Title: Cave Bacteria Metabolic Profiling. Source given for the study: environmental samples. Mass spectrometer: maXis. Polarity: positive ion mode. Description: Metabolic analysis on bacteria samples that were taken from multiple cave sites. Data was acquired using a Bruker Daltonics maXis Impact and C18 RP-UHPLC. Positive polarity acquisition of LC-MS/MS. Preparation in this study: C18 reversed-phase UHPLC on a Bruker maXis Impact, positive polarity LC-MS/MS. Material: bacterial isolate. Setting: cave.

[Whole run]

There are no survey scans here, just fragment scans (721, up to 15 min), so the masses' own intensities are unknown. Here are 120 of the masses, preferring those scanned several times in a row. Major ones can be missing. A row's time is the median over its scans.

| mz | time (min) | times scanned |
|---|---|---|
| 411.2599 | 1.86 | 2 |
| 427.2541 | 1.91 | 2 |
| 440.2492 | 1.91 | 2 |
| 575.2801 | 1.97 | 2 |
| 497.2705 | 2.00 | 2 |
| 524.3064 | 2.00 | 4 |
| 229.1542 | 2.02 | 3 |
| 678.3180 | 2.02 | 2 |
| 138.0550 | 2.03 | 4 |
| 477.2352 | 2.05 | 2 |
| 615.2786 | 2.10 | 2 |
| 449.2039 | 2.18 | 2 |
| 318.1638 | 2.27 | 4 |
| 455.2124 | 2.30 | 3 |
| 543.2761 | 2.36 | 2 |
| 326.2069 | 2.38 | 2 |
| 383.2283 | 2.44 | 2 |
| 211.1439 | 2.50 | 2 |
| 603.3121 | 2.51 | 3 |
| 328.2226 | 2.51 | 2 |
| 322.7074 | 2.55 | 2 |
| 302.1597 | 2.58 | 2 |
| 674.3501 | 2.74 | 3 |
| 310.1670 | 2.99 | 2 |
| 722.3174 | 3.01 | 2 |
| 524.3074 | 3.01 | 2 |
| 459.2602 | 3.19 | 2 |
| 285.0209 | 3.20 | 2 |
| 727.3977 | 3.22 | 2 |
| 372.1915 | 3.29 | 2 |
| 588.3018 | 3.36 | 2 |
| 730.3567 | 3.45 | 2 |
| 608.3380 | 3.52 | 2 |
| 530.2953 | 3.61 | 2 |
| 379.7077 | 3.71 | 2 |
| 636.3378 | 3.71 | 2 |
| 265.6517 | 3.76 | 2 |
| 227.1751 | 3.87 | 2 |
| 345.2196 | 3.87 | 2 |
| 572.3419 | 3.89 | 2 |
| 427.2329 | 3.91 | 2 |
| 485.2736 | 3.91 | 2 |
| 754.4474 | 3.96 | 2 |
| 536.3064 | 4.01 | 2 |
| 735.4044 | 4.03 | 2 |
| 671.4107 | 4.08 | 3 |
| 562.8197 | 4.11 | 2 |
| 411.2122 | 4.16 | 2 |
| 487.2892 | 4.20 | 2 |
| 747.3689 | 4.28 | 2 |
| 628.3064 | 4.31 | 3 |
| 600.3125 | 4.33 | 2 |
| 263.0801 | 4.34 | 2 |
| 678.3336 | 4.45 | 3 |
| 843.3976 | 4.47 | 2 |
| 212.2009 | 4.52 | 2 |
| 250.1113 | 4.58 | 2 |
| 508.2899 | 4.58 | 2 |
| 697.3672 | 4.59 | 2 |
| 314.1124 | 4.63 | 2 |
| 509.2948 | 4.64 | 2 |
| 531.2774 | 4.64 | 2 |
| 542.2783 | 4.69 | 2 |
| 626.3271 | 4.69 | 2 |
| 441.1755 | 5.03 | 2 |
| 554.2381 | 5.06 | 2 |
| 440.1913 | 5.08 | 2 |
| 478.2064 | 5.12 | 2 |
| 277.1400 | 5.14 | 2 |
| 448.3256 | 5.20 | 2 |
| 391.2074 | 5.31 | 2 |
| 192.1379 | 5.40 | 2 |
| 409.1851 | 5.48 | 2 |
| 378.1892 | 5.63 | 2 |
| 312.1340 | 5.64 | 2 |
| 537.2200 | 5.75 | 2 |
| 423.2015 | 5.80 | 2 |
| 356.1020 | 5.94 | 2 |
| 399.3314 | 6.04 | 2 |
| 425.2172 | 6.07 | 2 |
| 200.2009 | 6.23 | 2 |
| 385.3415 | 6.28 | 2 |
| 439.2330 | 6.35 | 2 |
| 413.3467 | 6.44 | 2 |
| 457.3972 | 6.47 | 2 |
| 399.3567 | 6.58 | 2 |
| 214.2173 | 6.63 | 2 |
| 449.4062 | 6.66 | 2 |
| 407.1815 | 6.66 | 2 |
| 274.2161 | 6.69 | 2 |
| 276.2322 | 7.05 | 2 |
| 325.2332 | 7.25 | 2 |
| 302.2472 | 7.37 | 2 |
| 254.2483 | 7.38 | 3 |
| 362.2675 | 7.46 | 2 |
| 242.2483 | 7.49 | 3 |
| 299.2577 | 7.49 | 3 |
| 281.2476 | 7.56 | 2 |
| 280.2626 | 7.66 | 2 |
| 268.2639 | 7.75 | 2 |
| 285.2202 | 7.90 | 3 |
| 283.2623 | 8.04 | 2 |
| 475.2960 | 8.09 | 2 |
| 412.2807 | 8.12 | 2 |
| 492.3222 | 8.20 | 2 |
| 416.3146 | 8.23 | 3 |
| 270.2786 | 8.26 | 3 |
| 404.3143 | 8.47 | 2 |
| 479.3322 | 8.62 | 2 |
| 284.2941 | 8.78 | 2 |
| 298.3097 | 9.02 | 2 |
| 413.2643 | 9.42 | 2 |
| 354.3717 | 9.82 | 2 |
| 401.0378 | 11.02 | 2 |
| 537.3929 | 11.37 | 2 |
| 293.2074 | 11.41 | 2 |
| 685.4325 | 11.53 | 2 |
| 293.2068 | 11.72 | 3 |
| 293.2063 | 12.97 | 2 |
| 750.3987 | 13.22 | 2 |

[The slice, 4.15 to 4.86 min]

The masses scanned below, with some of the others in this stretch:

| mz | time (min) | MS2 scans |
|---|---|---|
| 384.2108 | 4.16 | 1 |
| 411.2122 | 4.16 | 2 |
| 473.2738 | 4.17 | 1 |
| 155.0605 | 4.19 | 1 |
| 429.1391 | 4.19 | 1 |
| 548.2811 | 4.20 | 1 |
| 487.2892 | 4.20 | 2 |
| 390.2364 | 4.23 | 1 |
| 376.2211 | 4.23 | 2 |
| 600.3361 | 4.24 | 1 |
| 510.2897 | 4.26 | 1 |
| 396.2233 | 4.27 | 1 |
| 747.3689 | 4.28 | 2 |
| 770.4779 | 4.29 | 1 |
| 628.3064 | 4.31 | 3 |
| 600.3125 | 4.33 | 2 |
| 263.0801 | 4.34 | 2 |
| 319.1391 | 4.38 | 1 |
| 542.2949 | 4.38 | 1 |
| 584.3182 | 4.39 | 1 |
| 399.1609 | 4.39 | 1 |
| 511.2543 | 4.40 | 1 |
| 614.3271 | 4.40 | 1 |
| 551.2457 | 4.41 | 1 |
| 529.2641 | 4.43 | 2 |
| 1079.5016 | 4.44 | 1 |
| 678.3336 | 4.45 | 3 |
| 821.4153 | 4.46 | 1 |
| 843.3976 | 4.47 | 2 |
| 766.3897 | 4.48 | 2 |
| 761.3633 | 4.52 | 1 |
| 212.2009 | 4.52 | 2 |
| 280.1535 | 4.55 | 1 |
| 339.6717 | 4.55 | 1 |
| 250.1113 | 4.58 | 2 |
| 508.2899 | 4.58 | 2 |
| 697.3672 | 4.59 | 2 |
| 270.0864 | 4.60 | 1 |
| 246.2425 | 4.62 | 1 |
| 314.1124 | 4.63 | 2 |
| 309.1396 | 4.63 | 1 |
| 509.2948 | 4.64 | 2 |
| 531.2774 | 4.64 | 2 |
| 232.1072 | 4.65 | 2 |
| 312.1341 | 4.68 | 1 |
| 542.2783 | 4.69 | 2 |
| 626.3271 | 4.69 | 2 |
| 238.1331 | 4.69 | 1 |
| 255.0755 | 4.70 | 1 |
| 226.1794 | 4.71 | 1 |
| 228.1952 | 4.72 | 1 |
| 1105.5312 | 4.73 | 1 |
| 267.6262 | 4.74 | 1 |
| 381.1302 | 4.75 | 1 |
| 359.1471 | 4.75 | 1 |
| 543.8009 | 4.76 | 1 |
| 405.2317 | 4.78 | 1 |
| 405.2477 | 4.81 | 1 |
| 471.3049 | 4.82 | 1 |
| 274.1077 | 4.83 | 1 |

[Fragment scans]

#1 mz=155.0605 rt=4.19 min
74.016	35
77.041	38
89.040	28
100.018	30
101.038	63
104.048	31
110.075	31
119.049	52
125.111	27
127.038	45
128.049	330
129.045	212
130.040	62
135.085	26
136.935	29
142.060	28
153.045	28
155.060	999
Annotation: Likely formula C10H6N2 ([M+H]+, ion C10H7N2+). Estimated probability 0.91.
Annotated peaks:
  m/z 155.060 C10H7N2+ precursor
  m/z 129.045 C8H5N2+ loss of C2H2
  m/z 128.049 C9H6N+ loss of HCN
  m/z 101.038 C8H5+ loss of C2H2N2
  m/z 89.040 C7H5+ loss of C3H2N2

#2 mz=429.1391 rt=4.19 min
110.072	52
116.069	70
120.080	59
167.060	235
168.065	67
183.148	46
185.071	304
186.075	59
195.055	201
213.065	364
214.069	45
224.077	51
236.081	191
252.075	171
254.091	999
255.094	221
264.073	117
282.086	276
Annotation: Likely formula C20H20N4O7 ([M+H]+, ion C20H21N4O7+). Estimated probability 0.93. Class: Carboxylic acids and derivatives.
Possible structures for C20H20N4O7 [M+H]+ (probability):
  O=C(O)CCC(NC(=O)C(CO)NC(=O)c1cc2c(cn1)[nH]c1ccccc12)C(=O)O (in silico), p=0.22
  not listed, p=0.78
Annotated peaks:
  m/z 282.086 C15H12N3O3+
  m/z 254.091 C14H12N3O2+
  m/z 252.075 C14H10N3O2+
  m/z 236.081 C14H10N3O+
  m/z 224.077 C7H14NO7+
  m/z 213.065 C12H9N2O2+
  m/z 195.055 C12H7N2O+
  m/z 185.071 C11H9N2O+
  m/z 167.060 C11H7N2+
  m/z 120.080 C8H10N+
  m/z 110.072 C5H8N3+

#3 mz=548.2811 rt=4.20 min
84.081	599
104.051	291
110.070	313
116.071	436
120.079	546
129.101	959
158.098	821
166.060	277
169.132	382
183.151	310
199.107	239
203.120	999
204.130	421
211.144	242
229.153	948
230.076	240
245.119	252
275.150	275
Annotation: Small ions: 116.071 C5H10NO2+, 84.081 C5H10N+. Possible markers: 84.081 (lysine or pipecolate immonium).

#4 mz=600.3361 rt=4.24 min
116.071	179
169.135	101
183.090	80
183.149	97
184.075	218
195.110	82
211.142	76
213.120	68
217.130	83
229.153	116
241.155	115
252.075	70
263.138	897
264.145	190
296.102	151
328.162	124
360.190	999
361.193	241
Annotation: Likely formula C31H45N5O7 ([M+H]+, ion C31H46N5O7+). Estimated probability 0.94. Class: Polypeptides.
Annotated peaks:
  m/z 328.162 C13H22N5O5+
  m/z 241.155 C12H21N2O3+
  m/z 229.153 C11H21N2O3+
  m/z 217.130 C8H17N4O3+
  m/z 213.120 C5H17N4O5+
  m/z 184.075 C12H10NO+
  m/z 183.149 C10H19N2O+
  m/z 183.090 C12H11N2+
  m/z 169.135 C9H17N2O+
  m/z 116.071 C5H10NO2+

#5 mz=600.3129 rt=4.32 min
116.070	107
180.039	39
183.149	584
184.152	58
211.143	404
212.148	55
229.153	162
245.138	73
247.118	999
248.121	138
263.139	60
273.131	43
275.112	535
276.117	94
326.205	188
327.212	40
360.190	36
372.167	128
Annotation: Tentative composition C29H42N7O7+. Estimated probability 0.62.
Annotated peaks:
  m/z 263.139 C14H19N2O3+
  m/z 229.153 C11H21N2O3+
  m/z 211.143 C11H19N2O2+
  m/z 183.149 C10H19N2O+
  m/z 116.070 C5H10NO2+

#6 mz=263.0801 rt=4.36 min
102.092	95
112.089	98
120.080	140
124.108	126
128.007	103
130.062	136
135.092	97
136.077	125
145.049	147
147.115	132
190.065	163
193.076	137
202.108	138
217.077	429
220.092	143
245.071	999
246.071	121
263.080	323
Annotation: Likely formula C16H10N2O2 ([M+H]+, ion C16H11N2O2+). This scan alone may not settle the call. Estimated probability 0.85.
Possible structures for C16H10N2O2 [M+H]+ (probability):
  5,12-dihydroquinolino[4,3-b]quinoline-6,7-dione, O=c1[nH]c2ccccc2c2[nH]c3ccccc3c(=O)c12, p=0.08
  5,8-dihydroquinolino[3,4-c]quinoline-6,7-dione, O=c1[nH]c2ccccc2c2c1c(=O)[nH]c1ccccc12, p=0.07
  6H-indolo[2,3-b]quinoline-4-carboxylic acid, O=C(O)c1cccc2cc3c(nc12)[nH]c1ccccc13, p=0.04
  not listed, p=0.81
Annotated peaks:
  m/z 263.080 C16H11N2O2+ precursor
  m/z 245.071 C16H9N2O+ loss of H2O
  m/z 217.077 C15H9N2+ loss of CH2O2
  m/z 193.076 C13H9N2+ loss of C3H2O2
  m/z 190.065 C14H8N+ loss of C2H3NO2

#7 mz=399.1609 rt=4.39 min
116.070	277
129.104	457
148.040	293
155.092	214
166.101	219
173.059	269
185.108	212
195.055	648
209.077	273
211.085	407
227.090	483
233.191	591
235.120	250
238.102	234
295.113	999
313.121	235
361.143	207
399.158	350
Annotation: Small ions: 116.070 C5H10NO2+.

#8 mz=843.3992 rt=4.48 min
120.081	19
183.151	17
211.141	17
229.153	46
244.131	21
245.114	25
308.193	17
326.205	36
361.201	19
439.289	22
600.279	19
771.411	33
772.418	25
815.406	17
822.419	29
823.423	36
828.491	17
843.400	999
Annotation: Likely formula C41H56N8O10 ([M+Na]+, ion C41H56N8NaO10+). This ion alone may not settle the call. Estimated probability 0.73.
Annotated peaks:
  m/z 843.400 C41H56N8NaO10+ precursor
  m/z 815.406 C40H56N8NaO9+ loss of CO
  m/z 183.151 C10H19N2O+
  m/z 120.081 C8H10N+

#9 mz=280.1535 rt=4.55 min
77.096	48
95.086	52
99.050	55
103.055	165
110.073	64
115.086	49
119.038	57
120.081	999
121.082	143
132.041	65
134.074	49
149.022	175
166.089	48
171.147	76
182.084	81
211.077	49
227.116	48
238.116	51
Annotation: Composition C15H22NO4+; not identified further. Estimated probability 0.95.
Annotated peaks:
  m/z 149.022 C8H5O3+
  m/z 120.081 C8H10N+
  m/z 103.055 C8H7+
  m/z 95.086 C7H11+

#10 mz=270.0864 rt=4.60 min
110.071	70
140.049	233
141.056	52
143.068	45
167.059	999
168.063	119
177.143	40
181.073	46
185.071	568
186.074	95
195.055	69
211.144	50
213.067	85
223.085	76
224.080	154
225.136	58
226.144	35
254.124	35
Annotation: Likely formula C14H11N3O3 ([M+H]+, ion C14H12N3O3+). Estimated probability 0.96. Class: Carboxylic acids and derivatives.
Possible structures for C14H11N3O3 [M+H]+ (probability):
  O=C(O)CNC(=O)c1cc2c(cn1)[nH]c1ccccc12 (in silico), p=0.09
  O=C(O)CNC(=O)c1nccc2c1[nH]c1ccccc12 (in silico), p=0.08
  not listed, p=0.83
Annotated peaks:
  m/z 224.080 C13H10N3O+ loss of CH2O2
  m/z 213.067 C12H9N2O2+ loss of C2H3NO
  m/z 195.055 C12H7N2O+ loss of C2H5NO2
  m/z 185.071 C11H9N2O+ loss of C3H3NO2
  m/z 167.059 C11H7N2+
  m/z 140.049 C10H6N+

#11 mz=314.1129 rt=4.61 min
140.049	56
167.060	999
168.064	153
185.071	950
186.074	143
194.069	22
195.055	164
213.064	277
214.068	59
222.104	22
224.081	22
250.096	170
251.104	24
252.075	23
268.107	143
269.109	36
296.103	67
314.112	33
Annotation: [M+H]+ of C16H15N3O4; best candidate, uncertain: CC(O)C(NC(=O)c1cc2c(cn1)[nH]c1ccccc12)C(=O)O. Estimated probability 0.61.
Possible structures for C16H15N3O4 [M+H]+ (probability):
  CC(O)C(NC(=O)c1cc2c(cn1)[nH]c1ccccc12)C(=O)O, p=0.61
  CC(O)C(NC(=O)c1nccc2c1[nH]c1ccccc12)C(=O)O (in silico), p=0.04
  not listed, p=0.35
Annotated peaks:
  m/z 314.112 C16H16N3O4+ precursor
  m/z 296.103 C16H14N3O3+ loss of H2O
  m/z 268.107 C15H14N3O2+ loss of CH2O2
  m/z 250.096 C15H12N3O+ loss of CH2O2 + H2O
  m/z 213.064 C12H9N2O2+
  m/z 195.055 C12H7N2O+
  m/z 185.071 C11H9N2O+
  m/z 167.060 C11H7N2+
  m/z 140.049 C10H6N+

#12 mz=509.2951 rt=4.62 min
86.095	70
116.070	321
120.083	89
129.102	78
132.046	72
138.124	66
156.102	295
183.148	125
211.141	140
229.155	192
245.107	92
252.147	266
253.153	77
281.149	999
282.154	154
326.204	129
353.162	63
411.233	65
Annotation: Tentative composition C25H41N4O7+. Estimated probability 0.56.
Annotated peaks:
  m/z 411.233 C24H31N2O4+
  m/z 353.162 C18H25O7+
  m/z 229.155 C11H21N2O3+
  m/z 211.141 C6H19N4O4+
  m/z 183.148 C10H19N2O+
  m/z 156.102 C8H14NO2+
  m/z 132.046 C8H6NO+
  m/z 129.102 C6H13N2O+
  m/z 116.070 C5H10NO2+
  m/z 86.095 C5H12N+

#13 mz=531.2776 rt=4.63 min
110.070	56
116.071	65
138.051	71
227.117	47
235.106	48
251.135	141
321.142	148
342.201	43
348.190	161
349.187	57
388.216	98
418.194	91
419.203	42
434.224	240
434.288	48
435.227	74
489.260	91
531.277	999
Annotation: Likely formula C25H40N4O7 ([M+Na]+, ion C25H40N4NaO7+). This scan alone may not settle the call. Estimated probability 0.90.
Annotated peaks:
  m/z 531.277 C25H40N4NaO7+ precursor
  m/z 489.260 C24H38N2NaO7+ loss of CH2N2
  m/z 388.216 C22H30NO5+
  m/z 116.071 C5H10NO2+

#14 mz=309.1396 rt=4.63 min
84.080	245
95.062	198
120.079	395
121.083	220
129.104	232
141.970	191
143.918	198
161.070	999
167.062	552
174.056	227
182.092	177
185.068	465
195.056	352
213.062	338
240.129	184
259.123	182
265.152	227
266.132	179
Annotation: Losses from the precursor: HNCO to 266.132, CO2 to 265.152. Small ions: 129.104 C6H13N2O+, 95.062 C5H7N2+, 84.080 C5H10N+. Possible markers: 84.080 (lysine or pipecolate immonium).

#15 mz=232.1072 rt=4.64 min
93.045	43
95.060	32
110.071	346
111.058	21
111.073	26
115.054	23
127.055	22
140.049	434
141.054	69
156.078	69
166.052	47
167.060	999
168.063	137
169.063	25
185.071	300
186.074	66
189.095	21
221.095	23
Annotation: Candidate ion formulas, none certain: C12H14N3O2+, score 0.52. The first would be C12H13N3O2 as [M+H]+. Under C12H14N3O2+: fragment formulas: 185.071 C11H9N2O+, 167.060 C11H7N2+, 156.078 C6H10N3O2+, 140.049 C10H6N+, 110.071 C5H8N3+, 93.045 C5H5N2+.

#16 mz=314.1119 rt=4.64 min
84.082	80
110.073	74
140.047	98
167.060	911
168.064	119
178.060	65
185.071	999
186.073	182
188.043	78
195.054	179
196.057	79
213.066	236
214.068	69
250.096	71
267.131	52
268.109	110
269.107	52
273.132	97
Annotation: [M+H]+ of C16H15N3O4; best candidate, uncertain: CC(O)C(NC(=O)c1cc2c(cn1)[nH]c1ccccc12)C(=O)O. Estimated probability 0.58.
Possible structures for C16H15N3O4 [M+H]+ (probability):
  CC(O)C(NC(=O)c1cc2c(cn1)[nH]c1ccccc12)C(=O)O, p=0.58
  CC(O)C(NC(=O)c1nccc2c1[nH]c1ccccc12)C(=O)O (in silico), p=0.04
  not listed, p=0.38
Annotated peaks:
  m/z 268.109 C15H14N3O2+ loss of CH2O2
  m/z 250.096 C15H12N3O+ loss of CH2O2 + H2O
  m/z 213.066 C12H9N2O2+
  m/z 195.054 C12H7N2O+
  m/z 185.071 C11H9N2O+
  m/z 178.060 C8H8N3O2+
  m/z 167.060 C11H7N2+
  m/z 84.082 C5H10N+

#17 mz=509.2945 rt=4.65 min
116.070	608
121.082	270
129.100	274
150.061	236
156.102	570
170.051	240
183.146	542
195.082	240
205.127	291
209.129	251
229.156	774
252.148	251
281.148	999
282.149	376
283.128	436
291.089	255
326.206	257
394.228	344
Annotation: Comes out with scan 13, and together they fit one molecule, C25H40N4O7, as [M+Na]+ there and [M+H]+ here. So this ion is probably C25H41N4O7+.
Annotated peaks:
  m/z 326.206 C16H28N3O4+
  m/z 291.089 C15H15O6+
  m/z 252.148 C16H18N3+
  m/z 229.156 C11H21N2O3+
  m/z 209.129 C11H17N2O2+
  m/z 195.082 C14H11O+
  m/z 156.102 C8H14NO2+
  m/z 129.100 C6H13N2O+
  m/z 116.070 C5H10NO2+

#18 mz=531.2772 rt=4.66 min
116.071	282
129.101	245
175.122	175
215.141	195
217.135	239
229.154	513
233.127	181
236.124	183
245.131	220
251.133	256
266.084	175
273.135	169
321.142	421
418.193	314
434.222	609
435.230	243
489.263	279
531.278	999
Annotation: Likely formula C25H40N4O7 ([M+Na]+, ion C25H40N4NaO7+). This scan alone may not settle the call. Estimated probability 0.90.
Annotated peaks:
  m/z 531.278 C25H40N4NaO7+ precursor
  m/z 251.133 C8H19N4O5+
  m/z 217.135 C13H17N2O+
  m/z 129.101 C6H13N2O+
  m/z 116.071 C5H10NO2+

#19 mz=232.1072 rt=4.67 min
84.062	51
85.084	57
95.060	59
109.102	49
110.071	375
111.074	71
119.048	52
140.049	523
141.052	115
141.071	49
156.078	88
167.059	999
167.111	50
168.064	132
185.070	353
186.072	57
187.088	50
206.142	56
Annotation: Candidate ion formulas, none certain: C12H14N3O2+, score 0.68. The first would be C12H13N3O2 as [M+H]+. Under C12H14N3O2+: assigned product ions: 187.088 C11H11N2O+, 185.070 C11H9N2O+, 167.059 C11H7N2+, 156.078 C6H10N3O2+, 141.071 C11H9+, 140.049 C10H6N+, 110.071 C5H8N3+, 95.060 C5H7N2+.

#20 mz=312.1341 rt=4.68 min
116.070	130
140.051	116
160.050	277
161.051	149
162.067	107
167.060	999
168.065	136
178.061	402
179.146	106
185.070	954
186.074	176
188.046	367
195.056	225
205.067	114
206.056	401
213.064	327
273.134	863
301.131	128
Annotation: [M+H]+ of C17H17N3O3; best candidate, uncertain: CC(C)C(NC(=O)c1cc2c(cn1)[nH]c1ccccc12)C(=O)O. Estimated probability 0.69.
Possible structures for C17H17N3O3 [M+H]+ (probability):
  CC(C)C(NC(=O)c1cc2c(cn1)[nH]c1ccccc12)C(=O)O, p=0.69
  not listed, p=0.31
Annotated peaks:
  m/z 213.064 C12H9N2O2+ loss of C5H9NO
  m/z 206.056 C9H8N3O3+
  m/z 195.056 C12H7N2O+
  m/z 188.046 C9H6N3O2+
  m/z 185.070 C11H9N2O+
  m/z 178.061 C8H8N3O2+
  m/z 167.060 C11H7N2+
  m/z 162.067 C8H8N3O+
  m/z 160.050 C8H6N3O+
  m/z 140.051 C10H6N+
  m/z 116.070 C5H10NO2+

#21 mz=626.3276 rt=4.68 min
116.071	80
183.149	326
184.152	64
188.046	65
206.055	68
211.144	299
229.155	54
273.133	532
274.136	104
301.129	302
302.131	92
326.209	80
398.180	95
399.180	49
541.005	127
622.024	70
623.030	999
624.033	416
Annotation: Likely formula C31H43N7O7 ([M+H]+, ion C31H44N7O7+).

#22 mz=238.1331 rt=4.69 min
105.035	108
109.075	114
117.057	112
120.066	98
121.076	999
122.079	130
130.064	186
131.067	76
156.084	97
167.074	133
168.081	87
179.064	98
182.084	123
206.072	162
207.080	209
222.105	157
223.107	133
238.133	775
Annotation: Tentative composition C15H16N3+. Estimated probability 0.69.
Possible structures for C15H15N3 [M+H]+ (probability):
  2,7-dimethylacridine-3,6-diamine, Cc1cc2cc3cc(C)c(N)cc3nc2cc1N, p=0.24
  not listed, p=0.76
Annotated peaks:
  m/z 238.133 C15H16N3+ precursor
  m/z 222.105 C14H12N3+ loss of CH4
  m/z 168.081 C12H10N+ loss of C3H6N2
  m/z 130.064 C9H8N+
  m/z 121.076 C7H9N2+
  m/z 109.075 C6H9N2+

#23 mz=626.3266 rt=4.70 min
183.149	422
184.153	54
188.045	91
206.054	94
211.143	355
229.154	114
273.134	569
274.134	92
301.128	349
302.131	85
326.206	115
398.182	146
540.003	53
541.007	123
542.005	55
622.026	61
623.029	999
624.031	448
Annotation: Likely formula C31H43N7O7 ([M+H]+, ion C31H44N7O7+). Estimated probability 0.95.
Annotated peaks:
  m/z 229.154 C11H21N2O3+
  m/z 188.045 C9H6N3O2+
  m/z 183.149 C10H19N2O+

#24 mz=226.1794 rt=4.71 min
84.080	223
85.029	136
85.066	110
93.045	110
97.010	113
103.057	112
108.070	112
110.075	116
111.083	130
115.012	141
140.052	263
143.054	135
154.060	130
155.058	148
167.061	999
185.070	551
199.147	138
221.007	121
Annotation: Tentative composition C13H24NO2+. Much of the strong signal is not assigned to this ion.

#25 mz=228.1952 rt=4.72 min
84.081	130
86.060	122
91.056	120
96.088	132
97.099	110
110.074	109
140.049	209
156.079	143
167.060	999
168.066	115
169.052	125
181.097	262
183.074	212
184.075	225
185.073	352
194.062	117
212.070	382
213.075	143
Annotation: Tentative composition C13H26NO2+. Much of the strong signal is not assigned to this ion.

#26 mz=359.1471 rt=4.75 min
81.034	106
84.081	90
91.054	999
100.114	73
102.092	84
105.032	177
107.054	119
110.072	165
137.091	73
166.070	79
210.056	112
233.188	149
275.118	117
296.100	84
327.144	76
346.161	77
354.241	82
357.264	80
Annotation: Likely formula C20H22O6 ([M+H]+, ion C20H23O6+). This scan alone may not settle the call. Estimated probability 0.88.
Possible structures for C20H22O6 [M+H]+ (probability):
  OCC1OC(c2ccccc2)OC2C(CO)OC(c3ccccc3)OC12, p=0.29
  OCC(O)C1OC(c2ccccc2)OC2COC(c3ccccc3)OC21, p=0.22
  OC1C(OCc2ccccc2)OC2COC(c3ccccc3)OC2C1O, p=0.03
  not listed, p=0.46
Annotated peaks:
  m/z 105.032 C7H5O+
  m/z 91.054 C7H7+
  m/z 81.034 C5H5O+

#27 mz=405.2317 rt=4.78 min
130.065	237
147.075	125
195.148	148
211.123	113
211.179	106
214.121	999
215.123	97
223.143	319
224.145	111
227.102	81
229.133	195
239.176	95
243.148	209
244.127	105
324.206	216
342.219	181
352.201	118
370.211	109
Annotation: Small ions: 147.075 C5H11N2O3+.

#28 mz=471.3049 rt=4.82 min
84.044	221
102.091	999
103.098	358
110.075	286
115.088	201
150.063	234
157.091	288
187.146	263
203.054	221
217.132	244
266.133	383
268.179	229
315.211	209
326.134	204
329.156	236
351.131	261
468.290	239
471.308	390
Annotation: Small ions: 115.088 C5H11N2O+, 103.098 C3H11N4+.

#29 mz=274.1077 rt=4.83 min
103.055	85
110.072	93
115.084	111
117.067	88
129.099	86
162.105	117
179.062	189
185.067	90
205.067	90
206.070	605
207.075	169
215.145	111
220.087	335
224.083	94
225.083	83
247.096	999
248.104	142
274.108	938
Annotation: Likely formula C16H11N5 ([M+H]+, ion C16H12N5+). This scan alone may not settle the call. Estimated probability 0.74.
Annotated peaks:
  m/z 274.108 C16H12N5+ precursor
  m/z 247.096 C15H11N4+ loss of HCN
  m/z 220.087 C14H10N3+ loss of C2H2N2
  m/z 206.070 C13H8N3+ loss of C3H4N2
  m/z 179.062 C12H7N2+ loss of C4H5N3
  m/z 103.055 C8H7+

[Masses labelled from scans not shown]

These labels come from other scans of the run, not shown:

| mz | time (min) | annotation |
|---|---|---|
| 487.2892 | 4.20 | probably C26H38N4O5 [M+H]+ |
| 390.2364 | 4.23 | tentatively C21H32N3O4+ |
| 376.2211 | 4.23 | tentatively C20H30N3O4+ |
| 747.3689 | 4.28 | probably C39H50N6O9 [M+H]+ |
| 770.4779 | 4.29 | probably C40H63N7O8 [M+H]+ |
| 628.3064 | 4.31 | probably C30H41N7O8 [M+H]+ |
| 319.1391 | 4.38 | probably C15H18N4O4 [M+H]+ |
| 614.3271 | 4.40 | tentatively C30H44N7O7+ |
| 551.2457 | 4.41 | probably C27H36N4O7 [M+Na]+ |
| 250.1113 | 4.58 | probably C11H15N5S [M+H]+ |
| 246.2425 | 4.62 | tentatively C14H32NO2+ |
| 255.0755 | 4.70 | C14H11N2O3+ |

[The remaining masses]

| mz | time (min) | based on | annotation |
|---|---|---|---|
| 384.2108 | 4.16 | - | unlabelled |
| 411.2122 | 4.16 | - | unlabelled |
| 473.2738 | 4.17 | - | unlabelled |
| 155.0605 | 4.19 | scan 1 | probably C10H6N2 [M+H]+ |
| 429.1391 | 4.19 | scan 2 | probably C20H20N4O7 [M+H]+ |
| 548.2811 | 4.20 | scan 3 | unlabelled |
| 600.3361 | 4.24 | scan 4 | probably C31H45N5O7 [M+H]+ |
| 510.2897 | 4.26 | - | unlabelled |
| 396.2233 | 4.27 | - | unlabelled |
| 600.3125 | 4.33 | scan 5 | tentatively C29H42N7O7+ |
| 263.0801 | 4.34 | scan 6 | probably C16H10N2O2 [M+H]+ |
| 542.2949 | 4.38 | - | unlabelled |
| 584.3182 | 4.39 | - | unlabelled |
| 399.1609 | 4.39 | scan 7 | unlabelled |
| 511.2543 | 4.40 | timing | probably [M+H-H2O]+ of the molecule that gives 551.2457 (C27H36N4O7) |
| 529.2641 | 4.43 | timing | probably [M+H]+ of the molecule that gives 551.2457 (C27H36N4O7) |
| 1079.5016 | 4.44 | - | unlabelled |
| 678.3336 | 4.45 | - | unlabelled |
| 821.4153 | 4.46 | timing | probably [M+H]+ of the molecule that gives 843.3976 (C41H56N8O10) |
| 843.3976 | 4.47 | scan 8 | probably C41H56N8O10 [M+Na]+ |
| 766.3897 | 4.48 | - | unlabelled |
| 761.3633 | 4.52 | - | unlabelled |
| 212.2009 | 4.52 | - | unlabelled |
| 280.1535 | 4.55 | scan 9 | C15H22NO4+ |
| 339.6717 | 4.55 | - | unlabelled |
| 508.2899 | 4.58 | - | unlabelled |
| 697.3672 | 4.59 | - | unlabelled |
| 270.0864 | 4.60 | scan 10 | probably C14H11N3O3 [M+H]+ |
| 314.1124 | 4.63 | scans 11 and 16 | tentatively CC(O)C(NC(=O)c1cc2c(cn1)[nH]c1ccccc12)C(=O)O, C16H15N3O4 [M+H]+ |
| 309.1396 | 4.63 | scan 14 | unlabelled |
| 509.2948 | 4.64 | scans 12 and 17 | probably C25H40N4O7 [M+H]+ |
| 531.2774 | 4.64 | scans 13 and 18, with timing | probably [M+Na]+ of the molecule that gives 509.2948 (C25H40N4O7) |
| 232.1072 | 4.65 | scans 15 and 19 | unlabelled |
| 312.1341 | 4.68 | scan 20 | tentatively CC(C)C(NC(=O)c1cc2c(cn1)[nH]c1ccccc12)C(=O)O, C17H17N3O3 [M+H]+ |
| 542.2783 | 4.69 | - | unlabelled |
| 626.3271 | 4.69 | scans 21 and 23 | probably C31H43N7O7 [M+H]+ |
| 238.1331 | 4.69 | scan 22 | tentatively C15H16N3+ |
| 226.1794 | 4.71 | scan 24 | tentatively C13H24NO2+ (the spectrum may be mixed) |
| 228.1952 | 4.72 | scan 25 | tentatively C13H26NO2+ (the spectrum may be mixed) |
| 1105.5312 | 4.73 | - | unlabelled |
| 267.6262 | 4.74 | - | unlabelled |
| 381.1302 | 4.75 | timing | probably [M+Na]+ of the molecule that gives 359.1471 (C20H22O6) |
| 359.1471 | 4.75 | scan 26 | probably C20H22O6 [M+H]+ |
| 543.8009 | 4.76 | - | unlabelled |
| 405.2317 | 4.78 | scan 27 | unlabelled |
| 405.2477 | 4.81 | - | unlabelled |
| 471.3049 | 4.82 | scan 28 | unlabelled |
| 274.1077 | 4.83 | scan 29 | probably C16H11N5 [M+H]+ |

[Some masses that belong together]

- At 4.41 min, 3 masses probably come from one molecule, C27H36N4O7: 551.2457 [M+Na]+, 529.2641 [M+H]+ and 511.2543 [M+H-H2O]+.
- At 4.47 min, 2 masses probably come from one molecule, C41H56N8O10: 843.3976 [M+Na]+ and 821.4153 [M+H]+.
- At 4.64 min, 2 masses probably come from one molecule, C25H40N4O7: 509.2948 [M+H]+ and 531.2774 [M+Na]+.
- At 4.75 min, 2 masses probably come from one molecule, C20H22O6: 359.1471 [M+H]+ and 381.1302 [M+Na]+.